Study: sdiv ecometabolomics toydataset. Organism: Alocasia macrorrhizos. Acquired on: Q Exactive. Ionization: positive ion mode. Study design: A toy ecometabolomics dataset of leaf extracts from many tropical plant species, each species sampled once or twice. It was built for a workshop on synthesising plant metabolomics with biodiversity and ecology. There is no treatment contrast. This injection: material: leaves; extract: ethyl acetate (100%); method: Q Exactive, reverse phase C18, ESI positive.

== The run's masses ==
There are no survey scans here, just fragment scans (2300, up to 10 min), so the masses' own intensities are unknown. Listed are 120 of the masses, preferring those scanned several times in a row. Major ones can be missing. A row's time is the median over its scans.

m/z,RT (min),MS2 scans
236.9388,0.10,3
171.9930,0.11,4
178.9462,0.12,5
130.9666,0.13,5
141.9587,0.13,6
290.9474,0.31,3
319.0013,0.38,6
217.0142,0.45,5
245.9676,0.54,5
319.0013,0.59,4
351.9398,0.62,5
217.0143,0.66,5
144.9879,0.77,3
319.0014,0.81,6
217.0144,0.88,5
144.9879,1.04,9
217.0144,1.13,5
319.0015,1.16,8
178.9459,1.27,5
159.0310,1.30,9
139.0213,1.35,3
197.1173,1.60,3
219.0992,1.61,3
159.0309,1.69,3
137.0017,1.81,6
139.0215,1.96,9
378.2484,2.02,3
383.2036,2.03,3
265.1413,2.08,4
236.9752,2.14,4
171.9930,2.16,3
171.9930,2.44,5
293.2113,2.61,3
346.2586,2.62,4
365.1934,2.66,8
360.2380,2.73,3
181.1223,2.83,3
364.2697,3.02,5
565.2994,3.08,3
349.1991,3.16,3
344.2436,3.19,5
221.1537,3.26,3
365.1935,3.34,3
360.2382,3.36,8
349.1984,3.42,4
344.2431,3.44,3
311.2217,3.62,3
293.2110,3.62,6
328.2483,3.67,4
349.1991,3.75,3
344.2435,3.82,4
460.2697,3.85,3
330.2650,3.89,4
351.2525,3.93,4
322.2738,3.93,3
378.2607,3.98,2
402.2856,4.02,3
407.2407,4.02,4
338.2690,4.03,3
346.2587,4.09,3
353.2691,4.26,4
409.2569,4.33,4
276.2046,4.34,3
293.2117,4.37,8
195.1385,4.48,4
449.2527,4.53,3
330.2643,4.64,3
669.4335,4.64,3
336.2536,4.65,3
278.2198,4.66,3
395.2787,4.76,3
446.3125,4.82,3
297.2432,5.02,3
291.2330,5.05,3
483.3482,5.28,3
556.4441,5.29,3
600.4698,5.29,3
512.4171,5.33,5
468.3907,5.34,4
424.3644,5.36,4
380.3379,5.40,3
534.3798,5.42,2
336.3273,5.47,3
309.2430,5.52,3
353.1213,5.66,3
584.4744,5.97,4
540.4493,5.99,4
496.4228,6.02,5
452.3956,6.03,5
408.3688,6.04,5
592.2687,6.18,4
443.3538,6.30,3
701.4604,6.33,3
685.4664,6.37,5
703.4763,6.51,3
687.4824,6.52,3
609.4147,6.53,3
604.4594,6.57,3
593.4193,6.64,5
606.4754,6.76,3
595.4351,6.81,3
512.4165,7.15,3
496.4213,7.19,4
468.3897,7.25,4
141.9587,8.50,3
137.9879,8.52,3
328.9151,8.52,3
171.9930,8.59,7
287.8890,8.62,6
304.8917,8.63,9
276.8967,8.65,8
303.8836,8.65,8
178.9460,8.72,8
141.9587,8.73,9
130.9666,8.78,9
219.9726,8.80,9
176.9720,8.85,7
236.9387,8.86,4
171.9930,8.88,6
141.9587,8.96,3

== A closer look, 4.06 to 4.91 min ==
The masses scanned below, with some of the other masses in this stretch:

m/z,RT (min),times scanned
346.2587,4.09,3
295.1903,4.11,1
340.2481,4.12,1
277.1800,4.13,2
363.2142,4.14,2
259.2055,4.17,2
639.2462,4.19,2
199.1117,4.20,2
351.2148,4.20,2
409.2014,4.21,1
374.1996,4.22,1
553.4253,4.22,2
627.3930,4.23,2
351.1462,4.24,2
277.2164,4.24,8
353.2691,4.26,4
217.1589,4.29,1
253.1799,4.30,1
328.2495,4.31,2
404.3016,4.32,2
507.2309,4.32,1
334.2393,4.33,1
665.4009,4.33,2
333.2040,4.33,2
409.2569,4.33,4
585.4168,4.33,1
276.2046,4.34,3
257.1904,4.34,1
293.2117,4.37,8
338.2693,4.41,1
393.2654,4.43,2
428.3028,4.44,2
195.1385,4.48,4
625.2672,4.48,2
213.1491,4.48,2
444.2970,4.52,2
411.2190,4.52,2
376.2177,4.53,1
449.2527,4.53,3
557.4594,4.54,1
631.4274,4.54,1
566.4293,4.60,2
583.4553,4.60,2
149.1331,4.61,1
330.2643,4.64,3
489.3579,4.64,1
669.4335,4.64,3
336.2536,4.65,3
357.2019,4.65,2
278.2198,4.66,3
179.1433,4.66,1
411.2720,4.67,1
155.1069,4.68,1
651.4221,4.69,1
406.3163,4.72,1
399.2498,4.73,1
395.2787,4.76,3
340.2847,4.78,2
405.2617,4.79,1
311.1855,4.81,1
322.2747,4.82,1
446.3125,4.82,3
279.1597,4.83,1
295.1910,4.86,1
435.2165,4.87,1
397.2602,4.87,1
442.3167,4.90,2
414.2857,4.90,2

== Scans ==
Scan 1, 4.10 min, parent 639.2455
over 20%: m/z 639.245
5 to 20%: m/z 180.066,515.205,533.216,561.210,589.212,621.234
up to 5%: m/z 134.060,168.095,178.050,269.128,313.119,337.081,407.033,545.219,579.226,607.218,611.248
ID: Best ion formula, uncertain: C35H35N4O8+. Estimated probability 0.65.
Assigned peaks: 134.060 C8H8NO+; 178.050 C9H8NO3+; 180.066 C9H10NO3+; 313.119 C17H17N2O4+; 515.205 C31H31O7+ (loss of C4H4N4O); 579.226 C33H31N4O6+ (loss of C2H4O2); 589.212 C34H29N4O6+; 607.218 C34H31N4O7+ (loss of CH4O); 611.248 C34H35N4O7+ (loss of CO); 621.234 C35H33N4O7+ (loss of H2O); 639.245 precursor
Chance of each structure for C35H34N4O8 [M+H]+: C=Cc1c(C)c2cc3nc(c4c5[nH]c(cc6nc(cc1[nH]2)C(C)(O)C6(O)CC)c(C)c5C(=O)C4(O)C(=O)OC)C(C=CC(=O)O)=C3C (in silico) 8%; CCC1=C(C)c2cc3[nH]c(cc4nc(c5c6[nH]c(cc1n2)c(C)c6C(=O)C5(O)C(=O)OC)C(C=CC(=O)O)=C4C)c(C)c3C(O)CO (in silico) 4%; something else 88%

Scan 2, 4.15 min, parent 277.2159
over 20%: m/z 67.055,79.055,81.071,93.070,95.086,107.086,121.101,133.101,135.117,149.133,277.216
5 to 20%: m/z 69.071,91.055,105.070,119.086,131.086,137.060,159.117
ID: [M+H-H2O]+ of FA 18:3;O, C18H30O3; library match, given at the level the spectrum supports. Class: fatty acid.
Assigned peaks: 67.055 C5H7+; 69.071 C5H9+; 79.055 C6H7+ (loss of C12H22O2); 81.071 C6H9+ (loss of C12H20O2); 91.055 C7H7+ (loss of C11H22O2); 93.070 C7H9+ (loss of C11H20O2); 95.086 C7H11+ (loss of C11H18O2); 105.070 C8H9+ (loss of C10H20O2); 107.086 C8H11+ (loss of C10H18O2); 119.086 C9H11+ (loss of C9H18O2); 121.101 C9H13+ (loss of C9H16O2); 131.086 C10H11+ (loss of C8H18O2); 133.101 C10H13+ (loss of C8H16O2); 135.117 C10H15+ (loss of C8H14O2); 149.133 C11H17+ (loss of C7H12O2); 159.117 C12H15+ (loss of C6H14O2); 277.216 precursor

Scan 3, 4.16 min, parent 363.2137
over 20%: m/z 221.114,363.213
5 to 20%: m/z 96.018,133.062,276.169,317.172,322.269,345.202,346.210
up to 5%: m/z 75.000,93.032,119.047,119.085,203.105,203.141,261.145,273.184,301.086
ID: Likely formula C19H32O5 ([M+Na]+, ion C19H32NaO5+). Estimated probability 0.92.
Assigned peaks: 93.032 C4H6NaO+; 119.047 C6H8NaO+; 119.085 C9H11+; 133.062 C7H10NaO+; 203.105 C11H16NaO2+ (loss of C8H16O3); 203.141 C12H20NaO+ (loss of C7H12O4); 221.114 C11H18NaO3+ (loss of C8H14O2); 261.145 C14H22NaO3+ (loss of C5H10O2); 273.184 C16H26NaO2+ (loss of C3H6O3); 317.172 C17H26NaO4+ (loss of C2H6O); 363.213 precursor

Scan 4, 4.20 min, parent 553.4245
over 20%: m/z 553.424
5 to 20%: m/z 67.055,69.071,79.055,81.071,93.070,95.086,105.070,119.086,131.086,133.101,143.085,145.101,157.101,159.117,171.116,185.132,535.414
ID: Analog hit: Panaxatriol | CC1(C)CCCC(C)(C2CCC3(C)C2C(O)CC2C4(C)CCC(O)C(C)(C)C4C(O)CC23C)O1 | [M+H]+ | delta +76.0313 | +C6H4. So [M+H]+ of C36H56O4. The scaffold is a hypothesis.
Assigned peaks: 67.055 C5H7+; 69.071 C5H9+; 79.055 C6H7+; 81.071 C6H9+; 93.070 C7H9+; 95.086 C7H11+; 105.070 C8H9+; 119.086 C9H11+; 131.086 C10H11+; 133.101 C10H13+; 143.085 C11H11+; 145.101 C11H13+; 157.101 C12H13+; 159.117 C12H15+; 171.116 C13H15+; 185.132 C14H17+; 553.424 precursor

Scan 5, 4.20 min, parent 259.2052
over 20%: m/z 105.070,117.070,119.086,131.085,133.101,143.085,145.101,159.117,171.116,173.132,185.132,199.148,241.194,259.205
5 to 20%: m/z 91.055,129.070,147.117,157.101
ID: The ion is C18H27O+. Estimated probability 1.00. Class: Fatty Acyls.
Assigned peaks: 91.055 C7H7+ (loss of C11H20O); 105.070 C8H9+ (loss of C10H18O); 117.070 C9H9+ (loss of C9H18O); 119.086 C9H11+ (loss of C9H16O); 129.070 C10H9+ (loss of C8H18O); 131.085 C10H11+ (loss of C8H16O); 133.101 C10H13+ (loss of C8H14O); 143.085 C11H11+ (loss of C7H16O); 145.101 C11H13+ (loss of C7H14O); 147.117 C11H15+ (loss of C7H12O); 157.101 C12H13+ (loss of C6H14O); 159.117 C12H15+ (loss of C6H12O); 171.116 C13H15+ (loss of C5H12O); 173.132 C13H17+ (loss of C5H10O); 185.132 C14H17+ (loss of C4H10O); 199.148 C15H19+ (loss of C3H8O); 241.194 C18H25+ (loss of H2O); 259.205 precursor

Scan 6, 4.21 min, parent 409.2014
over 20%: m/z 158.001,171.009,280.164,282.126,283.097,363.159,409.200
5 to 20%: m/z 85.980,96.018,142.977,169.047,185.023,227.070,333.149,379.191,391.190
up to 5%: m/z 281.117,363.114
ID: Likely formula C25H28O5 ([M+H]+, ion C25H29O5+). A better scan would help confirm this. Estimated probability 0.87.
Assigned peaks: 227.070 C14H11O3+ (loss of C11H18O2); 281.117 C18H17O3+ (loss of C7H12O2); 283.097 C17H15O4+ (loss of C8H14O); 333.149 C22H21O3+ (loss of C3H8O2); 363.159 C23H23O4+ (loss of C2H6O); 379.191 C24H27O4+ (loss of CH2O); 391.190 C25H27O4+ (loss of H2O); 409.200 precursor

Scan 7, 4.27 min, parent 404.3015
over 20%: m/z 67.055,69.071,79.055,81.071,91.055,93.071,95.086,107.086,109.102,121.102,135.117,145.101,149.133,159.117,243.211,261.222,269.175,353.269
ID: Likely formula C21H38O6 ([M+NH4]+, ion C21H42NO6+). Estimated probability 0.98.
Assigned peaks: 67.055 C5H7+; 69.071 C5H9+; 79.055 C6H7+; 81.071 C6H9+; 91.055 C7H7+; 93.071 C7H9+; 95.086 C7H11+; 107.086 C8H11+; 109.102 C8H13+; 121.102 C9H13+; 135.117 C10H15+; 145.101 C11H13+; 149.133 C11H17+; 159.117 C12H15+; 243.211 C18H27+; 261.222 C18H29O+

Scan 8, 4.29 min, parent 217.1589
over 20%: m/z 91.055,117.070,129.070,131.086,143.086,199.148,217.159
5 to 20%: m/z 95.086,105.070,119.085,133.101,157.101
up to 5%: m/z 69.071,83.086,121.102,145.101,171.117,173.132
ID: The ion is C15H21O+. Estimated probability 1.00.
Assigned peaks: 69.071 C5H9+ (loss of C10H12O); 83.086 C6H11+ (loss of C9H10O); 91.055 C7H7+ (loss of C8H14O); 95.086 C7H11+ (loss of C8H10O); 105.070 C8H9+ (loss of C7H12O); 117.070 C9H9+ (loss of C6H12O); 119.085 C9H11+ (loss of C6H10O); 129.070 C10H9+ (loss of C5H12O); 131.086 C10H11+ (loss of C5H10O); 133.101 C10H13+ (loss of C5H8O); 143.086 C11H11+ (loss of C4H10O); 157.101 C12H13+ (loss of C3H8O); 199.148 C15H19+ (loss of H2O); 217.159 precursor

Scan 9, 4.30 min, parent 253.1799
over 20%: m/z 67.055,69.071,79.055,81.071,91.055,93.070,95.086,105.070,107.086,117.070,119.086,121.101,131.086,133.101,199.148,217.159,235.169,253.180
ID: The ion is C15H25O3+. Estimated probability 1.00.
Assigned peaks: 67.055 C5H7+ (loss of C10H18O3); 69.071 C5H9+ (loss of C10H16O3); 79.055 C6H7+ (loss of C9H18O3); 81.071 C6H9+ (loss of C9H16O3); 91.055 C7H7+ (loss of C8H18O3); 93.070 C7H9+ (loss of C8H16O3); 95.086 C7H11+ (loss of C8H14O3); 105.070 C8H9+ (loss of C7H16O3); 107.086 C8H11+ (loss of C7H14O3); 117.070 C9H9+; 119.086 C9H11+ (loss of C6H14O3); 121.101 C9H13+ (loss of C6H12O3); 131.086 C10H11+; 133.101 C10H13+ (loss of C5H12O3); 199.148 C15H19+ (loss of 3 H2O); 217.159 C15H21O+ (loss of 2 H2O); 235.169 C15H23O2+ (loss of H2O); 253.180 precursor

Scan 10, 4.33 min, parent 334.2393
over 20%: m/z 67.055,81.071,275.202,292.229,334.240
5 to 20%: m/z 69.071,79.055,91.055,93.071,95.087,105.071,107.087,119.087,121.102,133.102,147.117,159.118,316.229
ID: Best ion formula, uncertain: C20H32NO3+. Estimated probability 0.80.
Assigned peaks: 67.055 C5H7+; 69.071 C5H9+; 79.055 C6H7+; 81.071 C6H9+; 91.055 C7H7+; 93.071 C7H9+; 95.087 C7H11+; 105.071 C8H9+; 107.087 C8H11+; 119.087 C9H11+; 121.102 C9H13+; 133.102 C10H13+; 147.117 C11H15+ (loss of C9H17NO3); 159.118 C12H15+ (loss of C8H17NO3); 275.202 C18H27O2+ (loss of C2H5NO); 292.229 C18H30NO2+ (loss of C2H2O); 316.229 C20H30NO2+ (loss of H2O); 334.240 precursor

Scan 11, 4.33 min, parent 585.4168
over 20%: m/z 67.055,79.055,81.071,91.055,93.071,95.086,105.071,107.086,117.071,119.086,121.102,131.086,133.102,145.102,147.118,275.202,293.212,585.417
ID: Level 3: related to the [M+H-H2O]+ ion of alisol A 24-acetate, CC(=O)OC(C(O)CC(C)C1=C2CC(O)C3C4(C)CCC(=O)C(C)(C)C4CCC3(C)C2(C)CC1)C(C)(C)O, with +C4H6O (+70.0419 Da). That gives C36H57O6+. Treat the relationship as a lead only.
Assigned peaks: 67.055 C5H7+; 79.055 C6H7+; 81.071 C6H9+; 91.055 C7H7+; 93.071 C7H9+; 95.086 C7H11+; 105.071 C8H9+; 107.086 C8H11+; 117.071 C9H9+; 119.086 C9H11+; 121.102 C9H13+; 131.086 C10H11+; 133.102 C10H13+; 145.102 C11H13+; 147.118 C11H15+; 585.417 precursor

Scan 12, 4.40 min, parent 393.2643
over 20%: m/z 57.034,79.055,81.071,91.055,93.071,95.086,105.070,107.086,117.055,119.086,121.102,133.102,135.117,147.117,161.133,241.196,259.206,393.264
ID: The ion is C23H37O5+. Estimated probability 1.00.
Assigned peaks: 57.034 C3H5O+; 79.055 C6H7+; 81.071 C6H9+; 91.055 C7H7+; 93.071 C7H9+; 95.086 C7H11+; 105.070 C8H9+; 107.086 C8H11+; 117.055 C5H9O3+; 119.086 C9H11+; 121.102 C9H13+; 133.102 C10H13+; 135.117 C10H15+; 147.117 C11H15+; 161.133 C12H17+; 241.196 C18H25+ (loss of C5H12O5); 259.206 C18H27O+ (loss of C5H10O4); 393.264 precursor

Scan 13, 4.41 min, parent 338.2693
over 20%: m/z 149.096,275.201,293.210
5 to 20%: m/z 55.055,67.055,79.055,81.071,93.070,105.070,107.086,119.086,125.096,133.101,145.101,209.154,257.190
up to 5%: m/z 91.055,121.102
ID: The ion is C20H36NO3+. Estimated probability 0.99.
Assigned peaks: 55.055 C4H7+; 67.055 C5H7+; 79.055 C6H7+; 81.071 C6H9+; 91.055 C7H7+; 93.070 C7H9+; 105.070 C8H9+; 107.086 C8H11+; 119.086 C9H11+; 121.102 C9H13+; 125.096 C8H13O+; 133.101 C10H13+; 145.101 C11H13+; 149.096 C10H13O+ (loss of C10H23NO2); 209.154 C13H21O2+ (loss of C7H15NO); 257.190 C18H25O+; 275.201 C18H27O2+; 293.210 C18H29O3+ (loss of C2H7N)

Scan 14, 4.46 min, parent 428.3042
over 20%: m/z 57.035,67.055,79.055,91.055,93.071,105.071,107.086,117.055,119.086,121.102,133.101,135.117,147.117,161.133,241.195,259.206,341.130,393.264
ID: Fragments with one fitting formula: 147.117 C11H15+, 135.117 C10H15+, 133.101 C10H13+, 121.102 C9H13+, 119.086 C9H11+, 117.055 C5H9O3+, 107.086 C8H11+, 105.071 C8H9+, 93.071 C7H9+, 91.055 C7H7+, 79.055 C6H7+, 67.055 C5H7+, 57.035 C3H5O+.

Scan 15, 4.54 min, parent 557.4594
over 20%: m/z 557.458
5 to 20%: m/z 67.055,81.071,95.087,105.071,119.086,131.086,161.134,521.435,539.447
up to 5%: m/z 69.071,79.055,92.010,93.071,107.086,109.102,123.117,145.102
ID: Best ion formula, uncertain: C36H61O4+. Estimated probability 0.70.
Assigned peaks: 67.055 C5H7+; 69.071 C5H9+; 79.055 C6H7+; 81.071 C6H9+; 93.071 C7H9+; 95.087 C7H11+; 105.071 C8H9+; 107.086 C8H11+; 109.102 C8H13+; 119.086 C9H11+; 123.117 C9H15+; 131.086 C10H11+; 145.102 C11H13+; 161.134 C12H17+; 521.435 C36H57O2+ (loss of 2 H2O); 539.447 C36H59O3+ (loss of H2O); 557.458 precursor

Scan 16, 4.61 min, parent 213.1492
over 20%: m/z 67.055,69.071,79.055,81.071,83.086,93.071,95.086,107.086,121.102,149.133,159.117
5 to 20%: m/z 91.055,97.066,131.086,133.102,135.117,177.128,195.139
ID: The ion is C12H21O3+. Estimated probability 1.00.
Assigned peaks: 67.055 C5H7+ (loss of C7H14O3); 69.071 C5H9+ (loss of C7H12O3); 79.055 C6H7+ (loss of C6H14O3); 81.071 C6H9+ (loss of C6H12O3); 83.086 C6H11+ (loss of C6H10O3); 91.055 C7H7+; 93.071 C7H9+ (loss of C5H12O3); 95.086 C7H11+ (loss of C5H10O3); 97.066 C6H9O+ (loss of C6H12O2); 107.086 C8H11+ (loss of C4H10O3); 121.102 C9H13+ (loss of C3H8O3); 131.086 C10H11+; 133.102 C10H13+; 135.117 C10H15+ (loss of C2H6O3); 149.133 C11H17+ (loss of CH2O2 + H2O); 159.117 C12H15+ (loss of 3 H2O); 177.128 C12H17O+ (loss of 2 H2O); 195.139 C12H19O2+ (loss of H2O)
Chance of each structure for C12H22O4 [M+H-H2O]+: Dodecanedioic acid, O=C(O)CCCCCCCCCCC(=O)O 13%; something else 87%

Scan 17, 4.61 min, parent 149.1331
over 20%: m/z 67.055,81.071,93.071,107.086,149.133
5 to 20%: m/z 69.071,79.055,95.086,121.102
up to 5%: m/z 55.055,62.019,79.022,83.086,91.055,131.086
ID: The ion is C11H17+. Estimated probability 1.00.
Assigned peaks: 67.055 C5H7+ (loss of C6H10); 69.071 C5H9+ (loss of C6H8); 79.055 C6H7+ (loss of C5H10); 81.071 C6H9+ (loss of C5H8); 83.086 C6H11+ (loss of C5H6); 91.055 C7H7+ (loss of C4H10); 93.071 C7H9+ (loss of C4H8); 95.086 C7H11+ (loss of C4H6); 107.086 C8H11+ (loss of C3H6); 121.102 C9H13+ (loss of C2H4); 149.133 precursor

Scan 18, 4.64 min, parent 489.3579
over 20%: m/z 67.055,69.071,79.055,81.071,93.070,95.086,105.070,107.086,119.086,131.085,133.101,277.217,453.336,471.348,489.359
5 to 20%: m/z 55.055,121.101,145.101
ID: The ion is C30H49O5+. Estimated probability 0.99.
Assigned peaks: 55.055 C4H7+; 67.055 C5H7+; 69.071 C5H9+; 79.055 C6H7+; 81.071 C6H9+; 93.070 C7H9+; 95.086 C7H11+; 105.070 C8H9+; 107.086 C8H11+; 119.086 C9H11+; 121.101 C9H13+; 131.085 C10H11+; 133.101 C10H13+; 145.101 C11H13+; 277.217 C18H29O2+; 453.336 C30H45O3+ (loss of 2 H2O); 471.348 C30H47O4+ (loss of H2O); 489.359 precursor

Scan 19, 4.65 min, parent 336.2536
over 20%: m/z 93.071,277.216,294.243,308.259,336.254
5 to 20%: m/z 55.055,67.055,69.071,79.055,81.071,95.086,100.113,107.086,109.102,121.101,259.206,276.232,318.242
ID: The ion is C20H34NO3+. Estimated probability 1.00.
Assigned peaks: 55.055 C4H7+; 67.055 C5H7+; 69.071 C5H9+; 79.055 C6H7+; 81.071 C6H9+; 93.071 C7H9+; 95.086 C7H11+; 100.113 C6H14N+; 107.086 C8H11+; 109.102 C8H13+; 121.101 C9H13+; 259.206 C18H27O+ (loss of C2H7NO2); 276.232 C18H30NO+ (loss of C2H4O2); 277.216 C18H29O2+ (loss of C2H5NO); 294.243 C18H32NO2+ (loss of C2H2O); 308.259 C19H34NO2+ (loss of CO); 318.242 C20H32NO2+ (loss of H2O); 336.254 precursor

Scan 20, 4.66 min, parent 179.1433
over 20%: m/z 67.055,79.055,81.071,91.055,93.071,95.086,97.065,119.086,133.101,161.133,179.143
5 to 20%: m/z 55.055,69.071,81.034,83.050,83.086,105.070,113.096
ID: The ion is C12H19O+. Estimated probability 1.00.
Assigned peaks: 55.055 C4H7+ (loss of C8H12O); 67.055 C5H7+ (loss of C7H12O); 69.071 C5H9+ (loss of C7H10O); 79.055 C6H7+ (loss of C6H12O); 81.034 C5H5O+ (loss of C7H14); 81.071 C6H9+ (loss of C6H10O); 83.050 C5H7O+ (loss of C7H12); 83.086 C6H11+ (loss of C6H8O); 91.055 C7H7+ (loss of C5H12O); 93.071 C7H9+ (loss of C5H10O); 95.086 C7H11+ (loss of C5H8O); 97.065 C6H9O+ (loss of C6H10); 105.070 C8H9+ (loss of C4H10O); 113.096 C7H13O+ (loss of C5H6); 119.086 C9H11+ (loss of C3H8O); 133.101 C10H13+ (loss of C2H6O); 161.133 C12H17+ (loss of H2O); 179.143 precursor

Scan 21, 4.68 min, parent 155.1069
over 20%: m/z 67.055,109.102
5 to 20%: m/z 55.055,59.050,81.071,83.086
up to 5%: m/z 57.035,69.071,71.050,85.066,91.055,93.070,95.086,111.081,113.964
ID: Likely formula C9H14O2 ([M+H]+, ion C9H15O2+). Estimated probability 0.78.
Assigned peaks: 55.055 C4H7+ (loss of C5H8O2); 59.050 C3H7O+ (loss of C6H8O); 67.055 C5H7+ (loss of C4H8O2); 81.071 C6H9+ (loss of C3H6O2); 83.086 C6H11+ (loss of C3H4O2); 109.102 C8H13+ (loss of CH2O2)
Chance of each structure for C9H14O2 [M+H]+: 5-pent-1-enyloxolan-2-one, CCCC=CC1CCC(=O)O1 13%; something else 87%

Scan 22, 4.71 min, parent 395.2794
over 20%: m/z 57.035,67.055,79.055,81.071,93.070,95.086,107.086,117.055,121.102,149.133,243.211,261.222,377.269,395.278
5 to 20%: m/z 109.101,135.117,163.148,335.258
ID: The ion is C23H39O5+. Estimated probability 0.98. Class: Glycerolipids.
Assigned peaks: 57.035 C3H5O+; 67.055 C5H7+; 79.055 C6H7+; 81.071 C6H9+; 93.070 C7H9+; 95.086 C7H11+; 107.086 C8H11+; 109.101 C8H13+; 117.055 C5H9O3+; 121.102 C9H13+; 135.117 C10H15+; 149.133 C11H17+; 163.148 C12H19+; 243.211 C18H27+ (loss of C5H12O5); 261.222 C18H29O+ (loss of C5H10O4); 335.258 C21H35O3+ (loss of C2H4O2); 377.269 C23H37O4+ (loss of H2O); 395.278 precursor

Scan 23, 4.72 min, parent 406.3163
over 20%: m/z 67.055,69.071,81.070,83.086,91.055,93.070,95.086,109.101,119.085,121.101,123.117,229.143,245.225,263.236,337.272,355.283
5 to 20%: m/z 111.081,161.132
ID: Likely formula C21H40O6 ([M+NH4]+, ion C21H44NO6+). Estimated probability 0.94.
Assigned peaks: 67.055 C5H7+; 69.071 C5H9+; 81.070 C6H9+; 83.086 C6H11+; 91.055 C7H7+; 93.070 C7H9+; 95.086 C7H11+; 109.101 C8H13+; 111.081 C7H11O+; 119.085 C9H11+; 121.101 C9H13+; 123.117 C9H15+; 161.132 C12H17+; 263.236 C18H31O+

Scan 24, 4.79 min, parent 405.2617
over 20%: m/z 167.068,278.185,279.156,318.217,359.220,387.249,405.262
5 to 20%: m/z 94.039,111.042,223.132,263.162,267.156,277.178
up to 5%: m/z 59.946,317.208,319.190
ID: Likely formula C22H38O5 ([M+Na]+, ion C22H38NaO5+). Estimated probability 0.70.
Assigned peaks: 111.042 C4H8NaO2+; 167.068 C7H12NaO3+; 223.132 C11H20NaO3+ (loss of C11H18O2); 263.162 C14H24NaO3+ (loss of C8H14O2); 277.178 C15H26NaO3+ (loss of C7H12O2); 279.156 C14H24NaO4+ (loss of C8H14O); 317.208 C18H30NaO3+ (loss of C4H8O2); 359.220 C20H32NaO4+ (loss of C2H6O); 387.249 C22H36NaO4+ (loss of H2O); 405.262 precursor
Chance of each structure for C22H38O5 [M+Na]+: misoprostol, CCCCC(C)(O)CC=CC1C(O)CC(=O)C1CCCCCCC(=O)OC 23%; 15(R)-15-methyl Prostaglandin F2-alpha methyl ester, CCCCCC(C)(O)C=CC1C(O)CC(O)C1CC=CCCCC(=O)OC 3%; something else 74%

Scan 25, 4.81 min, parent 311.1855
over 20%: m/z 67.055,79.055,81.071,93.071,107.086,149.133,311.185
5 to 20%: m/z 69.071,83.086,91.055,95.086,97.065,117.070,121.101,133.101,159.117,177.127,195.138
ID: Best ion formula, uncertain: C17H27O5+. The call may need more than this one scan. Estimated probability 0.70.
Assigned peaks: 67.055 C5H7+; 69.071 C5H9+; 79.055 C6H7+; 81.071 C6H9+; 83.086 C6H11+; 91.055 C7H7+; 93.071 C7H9+; 95.086 C7H11+; 97.065 C6H9O+; 107.086 C8H11+; 117.070 C9H9+ (loss of C8H18O5); 121.101 C9H13+ (loss of C8H14O5); 133.101 C10H13+ (loss of C7H14O5); 149.133 C11H17+ (loss of C6H10O5); 159.117 C12H15+ (loss of C5H12O5); 177.127 C12H17O+ (loss of C5H10O4); 195.138 C12H19O2+ (loss of C5H8O3); 311.185 precursor

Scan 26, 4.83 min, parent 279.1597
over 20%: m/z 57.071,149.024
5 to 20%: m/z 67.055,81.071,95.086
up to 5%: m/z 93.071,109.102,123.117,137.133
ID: Tentative: Dibutyl phthalate (C16H22O4, [M+H]+), CCCCOC(=O)c1ccccc1C(=O)OCCCC, or a close isomer. Class: Benzenoids > Benzene and substituted derivatives.
Assigned peaks: 57.071 C4H9+; 67.055 C5H7+; 81.071 C6H9+ (loss of C10H14O4); 95.086 C7H11+ (loss of C9H12O4); 109.102 C8H13+ (loss of C8H10O4); 123.117 C9H15+ (loss of C7H8O4); 149.024 C8H5O3+ (loss of C8H18O)

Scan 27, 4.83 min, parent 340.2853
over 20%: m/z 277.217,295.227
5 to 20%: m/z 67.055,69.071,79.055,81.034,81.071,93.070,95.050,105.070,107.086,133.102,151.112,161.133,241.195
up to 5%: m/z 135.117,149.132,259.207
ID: Likely formula C20H34O3 ([M+NH4]+, ion C20H38NO3+). Estimated probability 0.93.
Assigned peaks: 67.055 C5H7+; 69.071 C5H9+; 79.055 C6H7+; 81.034 C5H5O+; 81.071 C6H9+; 93.070 C7H9+; 95.050 C6H7O+; 105.070 C8H9+; 107.086 C8H11+; 133.102 C10H13+; 149.132 C11H17+ (loss of C9H21NO3); 151.112 C10H15O+ (loss of C10H23NO2); 161.133 C12H17+; 241.195 C18H25+; 259.207 C18H27O+; 277.217 C18H29O2+; 295.227 C18H31O3+ (loss of C2H7N)

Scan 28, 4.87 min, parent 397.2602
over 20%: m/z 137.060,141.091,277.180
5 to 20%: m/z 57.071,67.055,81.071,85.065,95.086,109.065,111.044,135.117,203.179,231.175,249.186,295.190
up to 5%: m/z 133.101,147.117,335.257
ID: Likely formula C22H36O6 ([M+H]+, ion C22H37O6+). Estimated probability 0.78.
Assigned peaks: 57.071 C4H9+; 67.055 C5H7+; 81.071 C6H9+; 85.065 C5H9O+; 95.086 C7H11+; 109.065 C7H9O+; 111.044 C6H7O2+; 133.101 C10H13+; 135.117 C10H15+; 137.060 C8H9O2+; 141.091 C8H13O2+; 147.117 C11H15+; 203.179 C15H23+ (loss of C7H14O6); 231.175 C16H23O+ (loss of C6H14O5); 249.186 C16H25O2+ (loss of C6H12O4); 277.180 C17H25O3+ (loss of C5H12O3); 295.190 C17H27O4+ (loss of C5H10O2); 335.257 C21H35O3+ (loss of CH2O3)

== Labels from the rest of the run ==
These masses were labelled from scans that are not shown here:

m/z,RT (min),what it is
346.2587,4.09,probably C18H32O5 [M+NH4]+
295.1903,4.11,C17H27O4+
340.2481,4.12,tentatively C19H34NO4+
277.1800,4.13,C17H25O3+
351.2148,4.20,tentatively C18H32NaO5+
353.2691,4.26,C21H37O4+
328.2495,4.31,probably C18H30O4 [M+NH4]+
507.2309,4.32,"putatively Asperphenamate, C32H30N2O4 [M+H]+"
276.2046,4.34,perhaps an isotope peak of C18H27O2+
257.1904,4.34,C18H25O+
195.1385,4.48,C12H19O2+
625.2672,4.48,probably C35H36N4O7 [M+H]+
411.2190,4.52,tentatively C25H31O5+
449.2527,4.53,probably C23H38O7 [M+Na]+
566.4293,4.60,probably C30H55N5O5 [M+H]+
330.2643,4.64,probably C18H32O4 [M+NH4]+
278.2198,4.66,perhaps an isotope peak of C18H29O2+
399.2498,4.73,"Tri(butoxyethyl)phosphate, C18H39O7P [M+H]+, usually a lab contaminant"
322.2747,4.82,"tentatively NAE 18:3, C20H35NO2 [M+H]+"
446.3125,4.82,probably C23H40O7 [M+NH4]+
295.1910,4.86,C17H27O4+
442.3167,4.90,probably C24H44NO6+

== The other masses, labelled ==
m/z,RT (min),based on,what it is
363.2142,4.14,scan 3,probably C19H32O5 [M+Na]+
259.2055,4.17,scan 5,C18H27O+
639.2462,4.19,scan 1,tentatively C35H35N4O8+
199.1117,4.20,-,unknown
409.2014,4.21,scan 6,probably C25H28O5 [M+H]+
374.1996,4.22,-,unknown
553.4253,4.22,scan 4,probably C36H56O4 [M+H]+
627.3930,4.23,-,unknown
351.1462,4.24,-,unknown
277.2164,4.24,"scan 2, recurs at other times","putatively FA 18:3;O, C18H30O3 [M+H-H2O]+ (perhaps background, or a peak's tail)"
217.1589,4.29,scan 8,C15H21O+
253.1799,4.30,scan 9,C15H25O3+
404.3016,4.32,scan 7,probably C21H38O6 [M+NH4]+
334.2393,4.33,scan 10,tentatively C20H32NO3+
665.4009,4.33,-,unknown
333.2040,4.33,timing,probably [M+Na]+ of the molecule that gives 328.2495 (C18H30O4)
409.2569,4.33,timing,probably [M+Na]+ of the molecule that gives 404.3016 (C21H38O6)
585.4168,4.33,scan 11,C36H57O6+
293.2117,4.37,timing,probably [M+H-H2O]+ of the molecule that gives 328.2495 (C18H30O4)
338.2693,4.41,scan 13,C20H36NO3+
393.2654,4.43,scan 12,C23H37O5+
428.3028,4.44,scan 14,unknown
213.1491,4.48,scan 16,C12H21O3+
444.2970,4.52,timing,probably [M+NH4]+ of the molecule that gives 449.2527 (C23H38O7)
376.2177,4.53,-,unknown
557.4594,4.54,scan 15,tentatively C36H61O4+
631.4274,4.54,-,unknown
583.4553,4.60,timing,probably [M+NH4]+ of the molecule that gives 566.4293 (C30H55N5O5)
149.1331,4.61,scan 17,C11H17+
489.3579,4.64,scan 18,C30H49O5+
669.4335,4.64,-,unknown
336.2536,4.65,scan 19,C20H34NO3+
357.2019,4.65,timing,probably [M+2Na-H]+ of the molecule that gives 330.2643 (C18H32O4)
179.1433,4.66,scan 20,C12H19O+
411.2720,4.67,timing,probably [M+Na]+ of the molecule that gives 406.3163 (C21H40O6)
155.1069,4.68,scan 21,probably C9H14O2 [M+H]+
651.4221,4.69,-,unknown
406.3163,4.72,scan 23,probably C21H40O6 [M+NH4]+
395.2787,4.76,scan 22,C23H39O5+
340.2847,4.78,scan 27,probably C20H34O3 [M+NH4]+
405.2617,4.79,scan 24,probably C22H38O5 [M+Na]+
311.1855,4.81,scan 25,tentatively C17H27O5+
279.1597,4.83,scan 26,"tentatively Dibutyl phthalate or an isomer, C16H22O4 [M+H]+, usually a lab contaminant"
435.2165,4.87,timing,probably [M+K]+ of the molecule that gives 397.2602 (C22H36O6)
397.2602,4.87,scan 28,probably C22H36O6 [M+H]+
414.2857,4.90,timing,probably [M+NH4]+ of the molecule that gives 397.2602 (C22H36O6)

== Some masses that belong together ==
- At 4.31 min, 3 masses probably come from one molecule, C18H30O4: 328.2495 [M+NH4]+, 333.2040 [M+Na]+ and 293.2117 [M+H-H2O]+.
- At 4.32 min, 2 masses probably come from one molecule, C21H38O6: 404.3016 [M+NH4]+ and 409.2569 [M+Na]+.
- At 4.53 min, 2 masses probably come from one molecule, C23H38O7: 449.2527 [M+Na]+ and 444.2970 [M+NH4]+.
- At 4.60 min, 2 masses probably come from one molecule, C30H55N5O5: 566.4293 [M+H]+ and 583.4553 [M+NH4]+.
- At 4.64 min, 2 masses probably come from one molecule, C18H32O4: 330.2643 [M+NH4]+ and 357.2019 [M+2Na-H]+.
- At 4.72 min, 2 masses probably come from one molecule, C21H40O6: 406.3163 [M+NH4]+ and 411.2720 [M+Na]+.
- At 4.87 min, 3 masses probably come from one molecule, C22H36O6: 397.2602 [M+H]+, 414.2857 [M+NH4]+ and 435.2165 [M+K]+.